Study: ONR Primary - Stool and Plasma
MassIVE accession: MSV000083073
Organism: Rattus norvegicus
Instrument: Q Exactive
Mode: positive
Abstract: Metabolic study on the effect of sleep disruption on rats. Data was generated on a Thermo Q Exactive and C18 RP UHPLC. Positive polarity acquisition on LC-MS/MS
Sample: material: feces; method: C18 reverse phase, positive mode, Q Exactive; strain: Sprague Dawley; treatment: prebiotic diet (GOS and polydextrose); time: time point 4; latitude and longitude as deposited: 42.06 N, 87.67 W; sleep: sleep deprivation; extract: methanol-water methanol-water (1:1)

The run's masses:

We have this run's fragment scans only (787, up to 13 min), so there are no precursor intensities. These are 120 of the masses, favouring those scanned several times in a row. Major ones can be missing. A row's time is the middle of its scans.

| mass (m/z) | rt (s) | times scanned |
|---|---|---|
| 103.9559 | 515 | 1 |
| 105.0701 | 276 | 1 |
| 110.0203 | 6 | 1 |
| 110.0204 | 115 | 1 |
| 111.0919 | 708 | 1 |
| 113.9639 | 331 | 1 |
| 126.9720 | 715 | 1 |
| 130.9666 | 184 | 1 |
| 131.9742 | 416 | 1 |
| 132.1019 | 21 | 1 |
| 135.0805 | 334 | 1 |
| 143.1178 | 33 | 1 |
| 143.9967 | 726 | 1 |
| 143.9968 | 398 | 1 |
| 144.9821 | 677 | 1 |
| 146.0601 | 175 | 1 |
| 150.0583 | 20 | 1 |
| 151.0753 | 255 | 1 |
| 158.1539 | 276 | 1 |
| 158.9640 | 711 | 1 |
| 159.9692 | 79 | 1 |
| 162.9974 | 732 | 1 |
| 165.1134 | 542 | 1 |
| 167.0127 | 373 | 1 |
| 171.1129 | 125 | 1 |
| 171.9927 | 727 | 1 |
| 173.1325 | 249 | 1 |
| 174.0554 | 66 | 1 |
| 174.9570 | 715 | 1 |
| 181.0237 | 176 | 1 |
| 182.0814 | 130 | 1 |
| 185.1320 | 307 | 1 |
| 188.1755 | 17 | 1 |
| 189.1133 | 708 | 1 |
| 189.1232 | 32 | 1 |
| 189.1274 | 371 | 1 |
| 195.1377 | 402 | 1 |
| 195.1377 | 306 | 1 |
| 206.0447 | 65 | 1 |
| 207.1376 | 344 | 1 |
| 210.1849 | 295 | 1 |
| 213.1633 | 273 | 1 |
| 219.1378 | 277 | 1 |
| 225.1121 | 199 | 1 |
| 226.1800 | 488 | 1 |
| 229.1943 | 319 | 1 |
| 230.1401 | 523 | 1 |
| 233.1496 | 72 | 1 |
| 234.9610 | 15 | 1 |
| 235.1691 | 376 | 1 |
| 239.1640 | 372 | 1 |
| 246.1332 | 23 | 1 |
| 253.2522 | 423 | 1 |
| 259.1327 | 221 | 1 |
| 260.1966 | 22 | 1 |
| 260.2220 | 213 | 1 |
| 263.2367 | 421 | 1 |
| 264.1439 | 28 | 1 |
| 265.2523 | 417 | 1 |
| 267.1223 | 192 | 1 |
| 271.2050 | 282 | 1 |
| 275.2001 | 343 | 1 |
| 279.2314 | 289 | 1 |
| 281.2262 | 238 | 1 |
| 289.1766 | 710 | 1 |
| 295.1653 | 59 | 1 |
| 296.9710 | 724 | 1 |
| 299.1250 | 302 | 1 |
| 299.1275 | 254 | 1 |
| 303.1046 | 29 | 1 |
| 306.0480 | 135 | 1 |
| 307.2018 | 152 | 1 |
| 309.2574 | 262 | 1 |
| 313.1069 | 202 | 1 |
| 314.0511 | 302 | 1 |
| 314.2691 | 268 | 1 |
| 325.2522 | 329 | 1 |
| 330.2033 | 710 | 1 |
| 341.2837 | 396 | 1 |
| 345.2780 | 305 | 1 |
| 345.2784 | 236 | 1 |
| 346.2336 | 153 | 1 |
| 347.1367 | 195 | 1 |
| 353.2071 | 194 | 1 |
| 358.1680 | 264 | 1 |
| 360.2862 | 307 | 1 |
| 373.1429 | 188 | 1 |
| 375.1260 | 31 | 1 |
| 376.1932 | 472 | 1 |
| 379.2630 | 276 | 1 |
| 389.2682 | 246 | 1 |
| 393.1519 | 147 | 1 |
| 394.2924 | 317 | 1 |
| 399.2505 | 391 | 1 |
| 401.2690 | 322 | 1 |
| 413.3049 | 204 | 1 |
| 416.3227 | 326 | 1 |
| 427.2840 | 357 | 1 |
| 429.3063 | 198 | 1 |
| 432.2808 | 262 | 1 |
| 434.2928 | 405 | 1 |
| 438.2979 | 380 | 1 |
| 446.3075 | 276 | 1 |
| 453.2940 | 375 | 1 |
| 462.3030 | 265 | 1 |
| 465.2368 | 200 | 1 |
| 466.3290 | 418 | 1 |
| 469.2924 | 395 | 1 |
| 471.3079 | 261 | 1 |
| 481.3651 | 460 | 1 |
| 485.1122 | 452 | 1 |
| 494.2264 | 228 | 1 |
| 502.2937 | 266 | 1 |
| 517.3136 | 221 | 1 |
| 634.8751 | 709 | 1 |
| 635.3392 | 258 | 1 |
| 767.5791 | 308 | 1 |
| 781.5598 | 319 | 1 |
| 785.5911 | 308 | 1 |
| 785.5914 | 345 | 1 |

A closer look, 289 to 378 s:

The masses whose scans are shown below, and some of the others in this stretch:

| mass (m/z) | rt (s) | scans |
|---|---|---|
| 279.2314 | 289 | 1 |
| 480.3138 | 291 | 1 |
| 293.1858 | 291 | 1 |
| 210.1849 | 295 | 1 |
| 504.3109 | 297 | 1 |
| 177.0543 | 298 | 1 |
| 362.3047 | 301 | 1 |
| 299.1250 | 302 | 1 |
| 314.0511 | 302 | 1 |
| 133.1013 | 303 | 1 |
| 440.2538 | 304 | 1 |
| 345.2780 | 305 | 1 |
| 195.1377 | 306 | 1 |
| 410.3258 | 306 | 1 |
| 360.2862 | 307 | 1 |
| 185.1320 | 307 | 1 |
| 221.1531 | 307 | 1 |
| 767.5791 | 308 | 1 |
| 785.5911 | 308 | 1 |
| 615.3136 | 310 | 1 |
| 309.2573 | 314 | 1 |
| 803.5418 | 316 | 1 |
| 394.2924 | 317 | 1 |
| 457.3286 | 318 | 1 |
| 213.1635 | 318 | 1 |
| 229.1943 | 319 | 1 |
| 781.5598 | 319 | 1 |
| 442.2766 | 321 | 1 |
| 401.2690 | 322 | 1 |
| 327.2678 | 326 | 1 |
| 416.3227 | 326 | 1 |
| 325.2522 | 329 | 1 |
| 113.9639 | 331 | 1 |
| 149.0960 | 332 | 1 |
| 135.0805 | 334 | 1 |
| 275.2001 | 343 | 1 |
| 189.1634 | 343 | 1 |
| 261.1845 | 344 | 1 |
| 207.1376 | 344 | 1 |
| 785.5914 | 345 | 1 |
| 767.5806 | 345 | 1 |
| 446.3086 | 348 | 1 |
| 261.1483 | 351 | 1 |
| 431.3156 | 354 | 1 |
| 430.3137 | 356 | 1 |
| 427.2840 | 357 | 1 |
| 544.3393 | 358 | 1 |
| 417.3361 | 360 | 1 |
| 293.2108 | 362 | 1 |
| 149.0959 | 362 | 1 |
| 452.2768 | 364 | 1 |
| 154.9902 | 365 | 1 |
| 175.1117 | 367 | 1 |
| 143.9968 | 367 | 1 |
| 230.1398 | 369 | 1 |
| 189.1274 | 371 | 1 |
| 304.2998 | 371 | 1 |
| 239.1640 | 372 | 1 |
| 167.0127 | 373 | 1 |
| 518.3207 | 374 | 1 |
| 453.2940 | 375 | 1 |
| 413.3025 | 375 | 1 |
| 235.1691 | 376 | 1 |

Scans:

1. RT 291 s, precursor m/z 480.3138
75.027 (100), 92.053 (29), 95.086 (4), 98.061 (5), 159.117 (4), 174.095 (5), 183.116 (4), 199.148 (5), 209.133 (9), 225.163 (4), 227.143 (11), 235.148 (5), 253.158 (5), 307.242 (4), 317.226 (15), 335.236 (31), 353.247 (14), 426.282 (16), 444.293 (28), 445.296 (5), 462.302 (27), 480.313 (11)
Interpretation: Level 3: related to the [M+H]+ ion of a known compound, CSCCNC1CCC2(C)C(C1)CC(O)C1C2CC(O)C2(C)C(C(C)CCC(=O)O)CCC12, with -H2 (-2.0157 Da). Ion C27H46NO4S+, neutral C27H45NO4S. The formula is firmer than the structure.
Peak formulas, by exact mass:
75.027 = C3H7S+
92.053 = C3H10NS+
95.086 = C7H11+
159.117 = C12H15+
183.116 = C14H15+
199.148 = C15H19+
209.133 = C16H17+
225.163 = C17H21+
227.143 = C16H19O+
317.226 = C24H29+
335.236 = C24H31O+
353.247 = C24H33O2+
444.293 = C27H42NO2S+ (2 H2O lost)
480.313 = C27H46NO4S+ (precursor)

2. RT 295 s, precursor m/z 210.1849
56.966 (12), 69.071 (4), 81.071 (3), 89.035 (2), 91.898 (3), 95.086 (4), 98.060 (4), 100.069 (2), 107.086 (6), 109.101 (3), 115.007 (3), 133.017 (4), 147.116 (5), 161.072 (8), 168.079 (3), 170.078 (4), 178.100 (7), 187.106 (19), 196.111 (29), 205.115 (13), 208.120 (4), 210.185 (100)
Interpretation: Tentative composition C13H24NO+. Another ion of the same compound would help confirm this.

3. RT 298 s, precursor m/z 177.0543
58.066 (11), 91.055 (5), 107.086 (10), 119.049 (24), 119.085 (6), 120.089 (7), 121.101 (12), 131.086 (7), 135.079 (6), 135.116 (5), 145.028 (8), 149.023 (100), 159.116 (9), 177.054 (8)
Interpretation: The ion is C10H9O3+.
Possible structures for C10H10O4 [M+H-H2O]+ (probability):
Monoethyl phthalate, CCOC(=O)c1ccccc1C(=O)O: 0.18
something else: 0.82
Peak formulas, by exact mass:
91.055 = C7H7+ (C3H2O3 lost)
119.049 = C8H7O+ (C2H2O2 lost)
145.028 = C9H5O2+ (CH4O lost)
149.023 = C8H5O3+ (C2H4 lost)
177.054 = C10H9O3+ (precursor)

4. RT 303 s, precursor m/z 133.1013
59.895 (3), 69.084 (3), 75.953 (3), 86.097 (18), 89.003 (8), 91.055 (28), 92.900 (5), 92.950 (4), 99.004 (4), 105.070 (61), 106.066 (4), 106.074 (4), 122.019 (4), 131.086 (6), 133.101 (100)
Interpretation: Neutral losses: C2H4 to 105.070, C3H6 to 91.055. Small ions: 131.086 C10H11+, 105.070 C8H9+, 91.055 C7H7+. Possible markers: 91.055 (benzyl or tropylium). No formula scored well. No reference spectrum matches.

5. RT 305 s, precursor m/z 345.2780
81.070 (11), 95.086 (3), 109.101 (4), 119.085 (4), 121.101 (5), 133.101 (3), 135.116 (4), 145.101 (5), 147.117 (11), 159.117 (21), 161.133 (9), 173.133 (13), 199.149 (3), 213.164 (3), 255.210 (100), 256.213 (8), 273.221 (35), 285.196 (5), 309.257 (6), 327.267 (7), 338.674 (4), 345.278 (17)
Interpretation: The ion is C23H37O2+.
Peak formulas, by exact mass:
81.070 = C6H9+
121.101 = C9H13+
135.116 = C10H15+
145.101 = C11H13+
147.117 = C11H15+
159.117 = C12H15+
161.133 = C12H17+
173.133 = C13H17+
255.210 = C19H27+ (C4H10O2 lost)
273.221 = C19H29O+ (C4H8O lost)
327.267 = C23H35O+ (H2O lost)
345.278 = C23H37O2+ (precursor)

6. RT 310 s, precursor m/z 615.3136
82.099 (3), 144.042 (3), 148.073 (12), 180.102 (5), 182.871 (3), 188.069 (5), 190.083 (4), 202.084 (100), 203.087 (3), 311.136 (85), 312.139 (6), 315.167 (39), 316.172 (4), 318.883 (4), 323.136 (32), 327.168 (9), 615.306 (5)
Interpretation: Ion C33H44N4NaO6+, likely [M+Na]+ of C33H44N4O6; structure open. Likely class: Tetrapyrroles and derivatives.
Possible structures for C33H44N4O6 [M+Na]+ (probability):
C=CC1=C(C)C(Cc2[nH]c(CC3=C(CCC(=O)O)C(C)C(=CC4NC(=O)C(C)C4CC)N3)c(CCC(=O)O)c2C)NC1=O: 0.14
something else: 0.86
Peak formulas, by exact mass:
148.073 = C7H11NNaO+
180.102 = C10H14NO2+
188.069 = C9H11NNaO2+
202.084 = C10H13NNaO2+
311.136 = C16H20N2NaO3+
323.136 = C14H19N4O5+
327.168 = C17H24N2NaO3+

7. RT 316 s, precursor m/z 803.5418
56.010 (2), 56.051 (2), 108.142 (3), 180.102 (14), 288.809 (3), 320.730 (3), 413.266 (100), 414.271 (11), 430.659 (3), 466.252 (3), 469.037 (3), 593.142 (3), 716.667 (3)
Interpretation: The ion is C48H76NaO8+.
Peak formulas, by exact mass:
413.266 = C24H38NaO4+

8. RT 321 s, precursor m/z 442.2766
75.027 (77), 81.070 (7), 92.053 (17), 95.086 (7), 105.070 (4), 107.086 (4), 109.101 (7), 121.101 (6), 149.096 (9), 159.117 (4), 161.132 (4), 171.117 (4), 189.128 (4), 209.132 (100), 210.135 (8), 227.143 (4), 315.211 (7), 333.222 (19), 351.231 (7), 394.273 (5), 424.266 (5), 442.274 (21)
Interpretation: Small ions: 149.096 C10H13O+, 121.101 C9H13+, 109.101 C8H13+, 95.086 C7H11+, 81.070 C6H9+. Candidate ion formulas, none certain: C27H40NO2S+ 0.29. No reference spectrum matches.

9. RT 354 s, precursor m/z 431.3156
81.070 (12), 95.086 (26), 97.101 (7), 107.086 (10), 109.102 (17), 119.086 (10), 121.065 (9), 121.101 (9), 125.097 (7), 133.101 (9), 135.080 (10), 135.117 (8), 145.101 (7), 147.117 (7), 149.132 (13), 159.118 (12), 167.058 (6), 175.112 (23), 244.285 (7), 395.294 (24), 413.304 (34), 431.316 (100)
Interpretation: Ion C27H43O4+, likely [M+H]+ of C27H42O4; structure open.
Possible structures for C27H42O4 [M+H]+ (probability):
3beta-hydroxycholest-5-en-7-one-26-oate, CC(CCCC(C)C1CCC2C3C(=O)C=C4CC(O)CCC4(C)C3CCC12C)C(=O)O: 0.41
CC(CCCC(C)C1CCC2C3CCC4CC(=O)C=C(O)C4(C)C3CCC12C)C(=O)O: 0.07
CC1COC(C(C)C2CCC3C4CCC5C(=O)C(O)CCC5(C)C4CCC23C)C(=O)C1: 0.06
CC(CCCC(C)C1CCC2C3CCC4=CC(=O)C(O)CC4(C)C3CCC12C)C(=O)O: 0.04
something else: 0.42
Peak formulas, by exact mass:
81.070 = C6H9+
95.086 = C7H11+
97.101 = C7H13+
107.086 = C8H11+
109.102 = C8H13+
119.086 = C9H11+
121.065 = C8H9O+
121.101 = C9H13+
125.097 = C8H13O+
133.101 = C10H13+
135.080 = C9H11O+
135.117 = C10H15+
145.101 = C11H13+
147.117 = C11H15+
149.132 = C11H17+
159.118 = C12H15+
175.112 = C12H15O+
395.294 = C27H39O2+ (2 H2O lost)
413.304 = C27H41O3+ (H2O lost)
431.316 = C27H43O4+ (precursor)

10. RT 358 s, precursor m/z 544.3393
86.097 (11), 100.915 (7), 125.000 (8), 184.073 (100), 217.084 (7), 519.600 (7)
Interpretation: A weak lead: LPC 20:4, C28H50NO7P, [M+H]+.
Peak formulas, by exact mass:
86.097 = C5H12N+
125.000 = C2H6O4P+
184.073 = C5H15NO4P+
217.084 = C6H18O6P+

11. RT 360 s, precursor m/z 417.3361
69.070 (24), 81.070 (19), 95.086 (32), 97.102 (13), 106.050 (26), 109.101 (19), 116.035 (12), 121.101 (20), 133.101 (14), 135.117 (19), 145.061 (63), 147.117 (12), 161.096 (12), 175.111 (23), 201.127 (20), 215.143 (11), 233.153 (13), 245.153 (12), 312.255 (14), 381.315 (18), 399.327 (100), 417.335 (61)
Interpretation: The ion is C27H45O3+.
Possible structures for C27H44O3 [M+H]+ (probability):
3beta,26-dihydroxycholest-5-en-7-one, CC(CO)CCCC(C)C1CCC2C3C(=O)C=C4CC(O)CCC4(C)C3CCC12C: 0.11
7-keto-25-hydroxycholesterol, CC(CCCC(C)(C)O)C1CCC2C3C(=O)C=C4CC(O)CCC4(C)C3CCC12C: 0.05
CC(CCC(C)(C)O)C1CCC2C3C(=O)C=C4CC(C)(O)CCC4(C)C3CCC12C: 0.03
something else: 0.81
Peak formulas, by exact mass:
69.070 = C5H9+
81.070 = C6H9+
95.086 = C7H11+
97.102 = C7H13+
109.101 = C8H13+
121.101 = C9H13+
133.101 = C10H13+
135.117 = C10H15+
147.117 = C11H15+
161.096 = C11H13O+
175.111 = C12H15O+
201.127 = C14H17O+
215.143 = C15H19O+
233.153 = C15H21O2+
245.153 = C16H21O2+
381.315 = C27H41O+ (2 H2O lost)
399.327 = C27H43O2+ (H2O lost)
417.335 = C27H45O3+ (precursor)

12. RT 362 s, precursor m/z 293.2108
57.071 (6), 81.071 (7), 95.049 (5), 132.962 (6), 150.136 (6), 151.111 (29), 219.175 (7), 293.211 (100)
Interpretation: The ion is C18H29O3+.
Possible structures for C18H28O3 [M+H]+ (probability):
3-(3-hydroxy-1-adamantyl)pentan-3-yl prop-2-enoate, C=CC(=O)OC(CC)(CC)C12CC3CC(CC(O)(C3)C1)C2: 0.11
C=C(C)C(=O)OC12CC3CC(C1)CC(OC(C)(C)C)(C3)C2: 0.06
3-(3,5-ditert-butylphenoxy)-2-methylpropanoic acid, CC(COc1cc(C(C)(C)C)cc(C(C)(C)C)c1)C(=O)O: 0.06
CCOC(=O)C1(C)C=CCC2(C)C3CCOC3(C)CCC12: 0.06
something else: 0.71
Peak formulas, by exact mass:
57.071 = C4H9+
81.071 = C6H9+
95.049 = C6H7O+
151.111 = C10H15O+
219.175 = C15H23O+ (C3H6O2 lost)
293.211 = C18H29O3+ (precursor)

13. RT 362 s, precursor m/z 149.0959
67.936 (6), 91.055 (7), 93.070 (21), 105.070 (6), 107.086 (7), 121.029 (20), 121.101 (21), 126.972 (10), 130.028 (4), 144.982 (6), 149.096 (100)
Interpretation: The ion is C10H13O+.
Peak formulas, by exact mass:
91.055 = C7H7+ (C3H6O lost)
93.070 = C7H9+ (C3H4O lost)
105.070 = C8H9+ (C2H4O lost)
107.086 = C8H11+ (C2H2O lost)
121.101 = C9H13+ (CO lost)
149.096 = C10H13O+ (precursor)

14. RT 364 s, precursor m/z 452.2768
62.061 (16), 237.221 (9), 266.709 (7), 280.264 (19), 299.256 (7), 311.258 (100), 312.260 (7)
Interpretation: [M+H]+ of LPE 16:1, C21H42NO7P (rule-based lipid annotation).
Peak formulas, by exact mass:
62.061 = C2H8NO+
237.221 = C16H29O+
280.264 = C18H34NO+
311.258 = C19H35O3+

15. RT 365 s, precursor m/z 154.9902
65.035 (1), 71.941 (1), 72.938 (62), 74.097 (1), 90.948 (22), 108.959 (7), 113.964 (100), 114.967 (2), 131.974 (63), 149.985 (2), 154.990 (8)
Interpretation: Reads as inorganic or metal-containing ion.

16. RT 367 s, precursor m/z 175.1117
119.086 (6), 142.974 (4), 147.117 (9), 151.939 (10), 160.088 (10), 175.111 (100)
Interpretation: Ion C12H15O+, likely [M+H]+ of C12H14O; structure open.
Possible structures for C12H14O [M+H]+ (probability):
2-ethenyl-5,8-dimethylspiro[2.5]octa-4,7-dien-6-one, C=CC1CC12C=C(C)C(=O)C=C2C: 0.33
3-ethenyl-1,3-dimethylbicyclo[2.2.2]octa-5,7-dien-2-one, C=CC1(C)C(=O)C2(C)C=CC1C=C2: 0.18
8,8-dimethyl-2H-cyclohepta[b]pyran, CC1(C)C=CC=C2C=CCOC2=C1: 0.13
something else: 0.36
Peak formulas, by exact mass:
119.086 = C9H11+ (C3H4O lost)
147.117 = C11H15+ (CO lost)
160.088 = C11H12O+•
175.111 = C12H15O+ (precursor)

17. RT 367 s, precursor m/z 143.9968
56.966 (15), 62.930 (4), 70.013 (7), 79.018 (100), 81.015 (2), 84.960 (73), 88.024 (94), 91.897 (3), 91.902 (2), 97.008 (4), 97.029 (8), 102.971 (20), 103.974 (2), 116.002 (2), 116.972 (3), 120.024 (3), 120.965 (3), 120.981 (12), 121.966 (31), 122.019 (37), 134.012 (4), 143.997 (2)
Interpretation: Small ions: 97.029 C5H5O2+, 79.018 C5H3O+. No formula scored well. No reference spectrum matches.

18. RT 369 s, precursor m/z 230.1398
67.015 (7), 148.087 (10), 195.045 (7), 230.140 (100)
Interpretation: The ion is C12H16N5+. This scan alone may not settle the call.

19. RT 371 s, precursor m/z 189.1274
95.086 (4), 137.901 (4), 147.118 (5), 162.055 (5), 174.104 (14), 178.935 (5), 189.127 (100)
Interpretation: Ion C13H17O+, likely [M+H]+ of C13H16O; structure open.
Possible structures for C13H16O [M+H]+ (probability):
2,3,5,6,7-pentamethyl-1-benzofuran, Cc1cc2c(C)c(C)oc2c(C)c1C: 0.13
1-(3-tert-butylphenyl)prop-2-yn-1-ol, C#CC(O)c1cccc(C(C)(C)C)c1: 0.10
CC1=CC2=CCC(C)(C)C2=CC(=O)C1 (in silico): 0.06
something else: 0.71
Peak formulas, by exact mass:
95.086 = C7H11+ (C6H6O lost)
147.118 = C11H15+ (C2H2O lost)
174.104 = C12H14O+•
189.127 = C13H17O+ (precursor)

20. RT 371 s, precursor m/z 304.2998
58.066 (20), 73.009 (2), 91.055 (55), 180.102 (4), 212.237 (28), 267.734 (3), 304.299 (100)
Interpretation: [M]+ of C21H38N: Benzododecinium, CCCCCCCCCCCC[N+](C)(C)Cc1ccccc1, or an isomer much like it.
Peak formulas, by exact mass:
58.066 = C3H8N+
91.055 = C7H7+
212.237 = C14H30N+ (C7H8 lost)
304.299 = C21H38N+ (precursor)

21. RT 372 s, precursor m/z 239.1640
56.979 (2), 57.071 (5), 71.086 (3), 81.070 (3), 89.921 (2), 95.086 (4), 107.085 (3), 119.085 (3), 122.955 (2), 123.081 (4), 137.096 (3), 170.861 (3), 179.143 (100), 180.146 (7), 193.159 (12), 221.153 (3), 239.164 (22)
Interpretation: The ion is C14H23O3+.
Peak formulas, by exact mass:
57.071 = C4H9+
95.086 = C7H11+
179.143 = C12H19O+ (C2H4O2 lost)
193.159 = C13H21O+ (CH2O2 lost)
239.164 = C14H23O3+ (precursor)

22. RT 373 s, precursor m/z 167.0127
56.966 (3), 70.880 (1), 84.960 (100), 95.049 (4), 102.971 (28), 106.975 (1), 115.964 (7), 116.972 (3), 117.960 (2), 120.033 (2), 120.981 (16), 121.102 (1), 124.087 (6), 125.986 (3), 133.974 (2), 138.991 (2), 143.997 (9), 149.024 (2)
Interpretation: Reads as inorganic or metal-containing ion.

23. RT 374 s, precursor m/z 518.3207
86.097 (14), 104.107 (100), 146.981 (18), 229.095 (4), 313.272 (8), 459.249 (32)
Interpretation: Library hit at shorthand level: LPC 16:0 | C24H50NO7P | [M+Na]+.
Peak formulas, by exact mass:
86.097 = C5H12N+
104.107 = C5H14NO+
146.981 = C2H5NaO4P+
459.249 = C21H41NaO7P+ (C3H9N lost)

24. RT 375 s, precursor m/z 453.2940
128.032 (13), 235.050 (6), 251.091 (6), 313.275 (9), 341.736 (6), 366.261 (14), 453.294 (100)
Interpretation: Ion C22H42N2NaO6+, likely [M+Na]+ of C22H42N2O6; structure open.
Possible structures for C22H42N2O6 [M+Na]+ (probability):
N-3-hydroxy-13-methyl-hexadecanoyl glycyl-serine, CC(C)CCCCCCCCCCCC(O)CC(=O)NCC(=O)NC(CO)C(=O)O: 0.10
CCCCCCCCCCCCCCCC(=O)NC(CO)C(=O)NC(CO)C(=O)O (in silico): 0.04
something else: 0.86
Peak formulas, by exact mass:
128.032 = C3H7NNaO3+
366.261 = C19H37NNaO4+ (C3H5NO2 lost)
453.294 = C22H42N2NaO6+ (precursor)

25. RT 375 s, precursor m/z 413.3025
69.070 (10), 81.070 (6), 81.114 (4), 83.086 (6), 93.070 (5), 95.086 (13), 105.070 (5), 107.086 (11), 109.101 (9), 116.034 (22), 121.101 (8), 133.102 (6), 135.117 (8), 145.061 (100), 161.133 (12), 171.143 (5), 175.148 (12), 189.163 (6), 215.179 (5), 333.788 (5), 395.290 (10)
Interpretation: Small ions: 161.133 C12H17+, 145.061 C5H9N2O3+, 135.117 C10H15+, 133.102 C10H13+, 121.101 C9H13+, 116.034 C4H6NO3+, 109.101 C8H13+, 107.086 C8H11+, 95.086 C7H11+, 93.070 C7H9+, 81.070 C6H9+, 69.070 C5H9+. No formula scored well. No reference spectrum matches.

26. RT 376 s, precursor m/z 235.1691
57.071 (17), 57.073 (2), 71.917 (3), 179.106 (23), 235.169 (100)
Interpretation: Ion C15H23O2+, likely [M+H]+ of C15H22O2; structure open.
Possible structures for C15H22O2 [M+H]+ (probability):
3,5-Ditert-butyl-4-hydroxybenzaldehyde, CC(C)(C)c1cc(C=O)cc(C(C)(C)C)c1O: 0.34
3,5-Di-tert-butylsalicylaldehyde, CC(C)(C)c1cc(C=O)c(O)c(C(C)(C)C)c1: 0.09
1-(4-butoxyphenyl)pentan-1-one, CCCCOc1ccc(C(=O)CCCC)cc1: 0.08
something else: 0.49
Peak formulas, by exact mass:
57.071 = C4H9+
179.106 = C11H15O2+ (C4H8 lost)
235.169 = C15H23O2+ (precursor)

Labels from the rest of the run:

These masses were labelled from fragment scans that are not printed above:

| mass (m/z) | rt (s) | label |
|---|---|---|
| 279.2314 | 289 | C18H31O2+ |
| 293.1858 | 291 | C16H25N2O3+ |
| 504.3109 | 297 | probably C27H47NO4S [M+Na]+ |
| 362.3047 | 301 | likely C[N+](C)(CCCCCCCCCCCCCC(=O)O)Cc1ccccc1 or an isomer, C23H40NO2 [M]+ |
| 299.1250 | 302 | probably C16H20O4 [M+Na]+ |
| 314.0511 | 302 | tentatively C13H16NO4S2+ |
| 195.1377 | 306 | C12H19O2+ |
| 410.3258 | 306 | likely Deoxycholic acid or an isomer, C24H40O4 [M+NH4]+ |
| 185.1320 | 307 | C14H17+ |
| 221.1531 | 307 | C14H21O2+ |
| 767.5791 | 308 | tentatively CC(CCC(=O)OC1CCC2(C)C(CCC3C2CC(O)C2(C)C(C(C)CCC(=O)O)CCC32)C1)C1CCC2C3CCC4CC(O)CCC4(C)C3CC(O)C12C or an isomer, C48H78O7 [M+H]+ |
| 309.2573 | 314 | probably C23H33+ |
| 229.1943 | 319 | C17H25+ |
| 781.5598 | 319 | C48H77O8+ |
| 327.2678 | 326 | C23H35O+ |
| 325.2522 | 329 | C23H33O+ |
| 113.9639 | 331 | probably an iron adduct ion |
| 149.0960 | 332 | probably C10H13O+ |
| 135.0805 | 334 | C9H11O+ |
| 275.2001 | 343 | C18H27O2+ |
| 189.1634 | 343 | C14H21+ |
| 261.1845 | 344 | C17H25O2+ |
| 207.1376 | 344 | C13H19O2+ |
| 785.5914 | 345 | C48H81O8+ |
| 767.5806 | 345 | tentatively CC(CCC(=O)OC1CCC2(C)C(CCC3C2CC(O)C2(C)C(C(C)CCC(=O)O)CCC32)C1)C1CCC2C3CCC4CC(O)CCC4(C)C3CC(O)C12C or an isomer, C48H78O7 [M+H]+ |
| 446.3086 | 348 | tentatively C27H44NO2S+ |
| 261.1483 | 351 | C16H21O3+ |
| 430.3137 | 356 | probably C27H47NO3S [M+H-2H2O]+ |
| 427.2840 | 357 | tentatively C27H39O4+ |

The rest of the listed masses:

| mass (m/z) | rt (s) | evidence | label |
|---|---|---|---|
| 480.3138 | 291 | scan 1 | probably C27H45NO4S [M+H]+ |
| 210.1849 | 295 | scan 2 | tentatively C13H24NO+ |
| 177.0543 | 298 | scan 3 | C10H9O3+ |
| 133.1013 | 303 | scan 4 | not assigned |
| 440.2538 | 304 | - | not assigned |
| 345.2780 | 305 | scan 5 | C23H37O2+ |
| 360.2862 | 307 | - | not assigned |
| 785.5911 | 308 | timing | probably [2M+H]+ of the molecule that gives 410.3258 (likely Deoxycholic acid or an isomer) |
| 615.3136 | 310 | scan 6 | probably C33H44N4O6 [M+Na]+ |
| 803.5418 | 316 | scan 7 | C48H76NaO8+ |
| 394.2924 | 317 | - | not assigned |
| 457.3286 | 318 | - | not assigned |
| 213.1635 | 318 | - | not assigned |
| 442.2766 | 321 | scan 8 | not assigned |
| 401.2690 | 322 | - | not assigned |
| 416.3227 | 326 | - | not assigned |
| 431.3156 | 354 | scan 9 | probably C27H42O4 [M+H]+ |
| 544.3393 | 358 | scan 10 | tentatively LPC 20:4, C28H50NO7P [M+H]+ |
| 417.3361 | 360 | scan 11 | C27H45O3+ |
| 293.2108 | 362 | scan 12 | C18H29O3+ |
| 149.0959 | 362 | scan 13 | C10H13O+ |
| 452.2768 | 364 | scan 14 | LPE 16:1, C21H42NO7P [M+H]+ |
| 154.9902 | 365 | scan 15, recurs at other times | probably an inorganic or metal-containing ion (perhaps background, or a peak's tail) |
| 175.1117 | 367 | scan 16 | probably C12H14O [M+H]+ |
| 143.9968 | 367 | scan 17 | not assigned |
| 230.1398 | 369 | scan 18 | probably C12H16N5+ |
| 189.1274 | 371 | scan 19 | probably C13H16O [M+H]+ |
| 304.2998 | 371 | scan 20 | Benzododecinium or an isomer, C21H38N [M]+, usually a lab contaminant |
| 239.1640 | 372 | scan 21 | C14H23O3+ |
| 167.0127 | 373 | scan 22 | probably an inorganic or metal-containing ion |
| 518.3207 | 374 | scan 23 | putatively LPC 16:0, C24H50NO7P [M+Na]+ |
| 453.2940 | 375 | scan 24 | probably C22H42N2O6 [M+Na]+ |
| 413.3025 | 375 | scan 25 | not assigned |
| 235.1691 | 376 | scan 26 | probably C15H22O2 [M+H]+ |

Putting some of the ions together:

- At 306 s, 2 masses probably come from one molecule, likely Deoxycholic acid or an isomer (C24H40O4): 410.3258 [M+NH4]+ and 785.5911 [2M+H]+.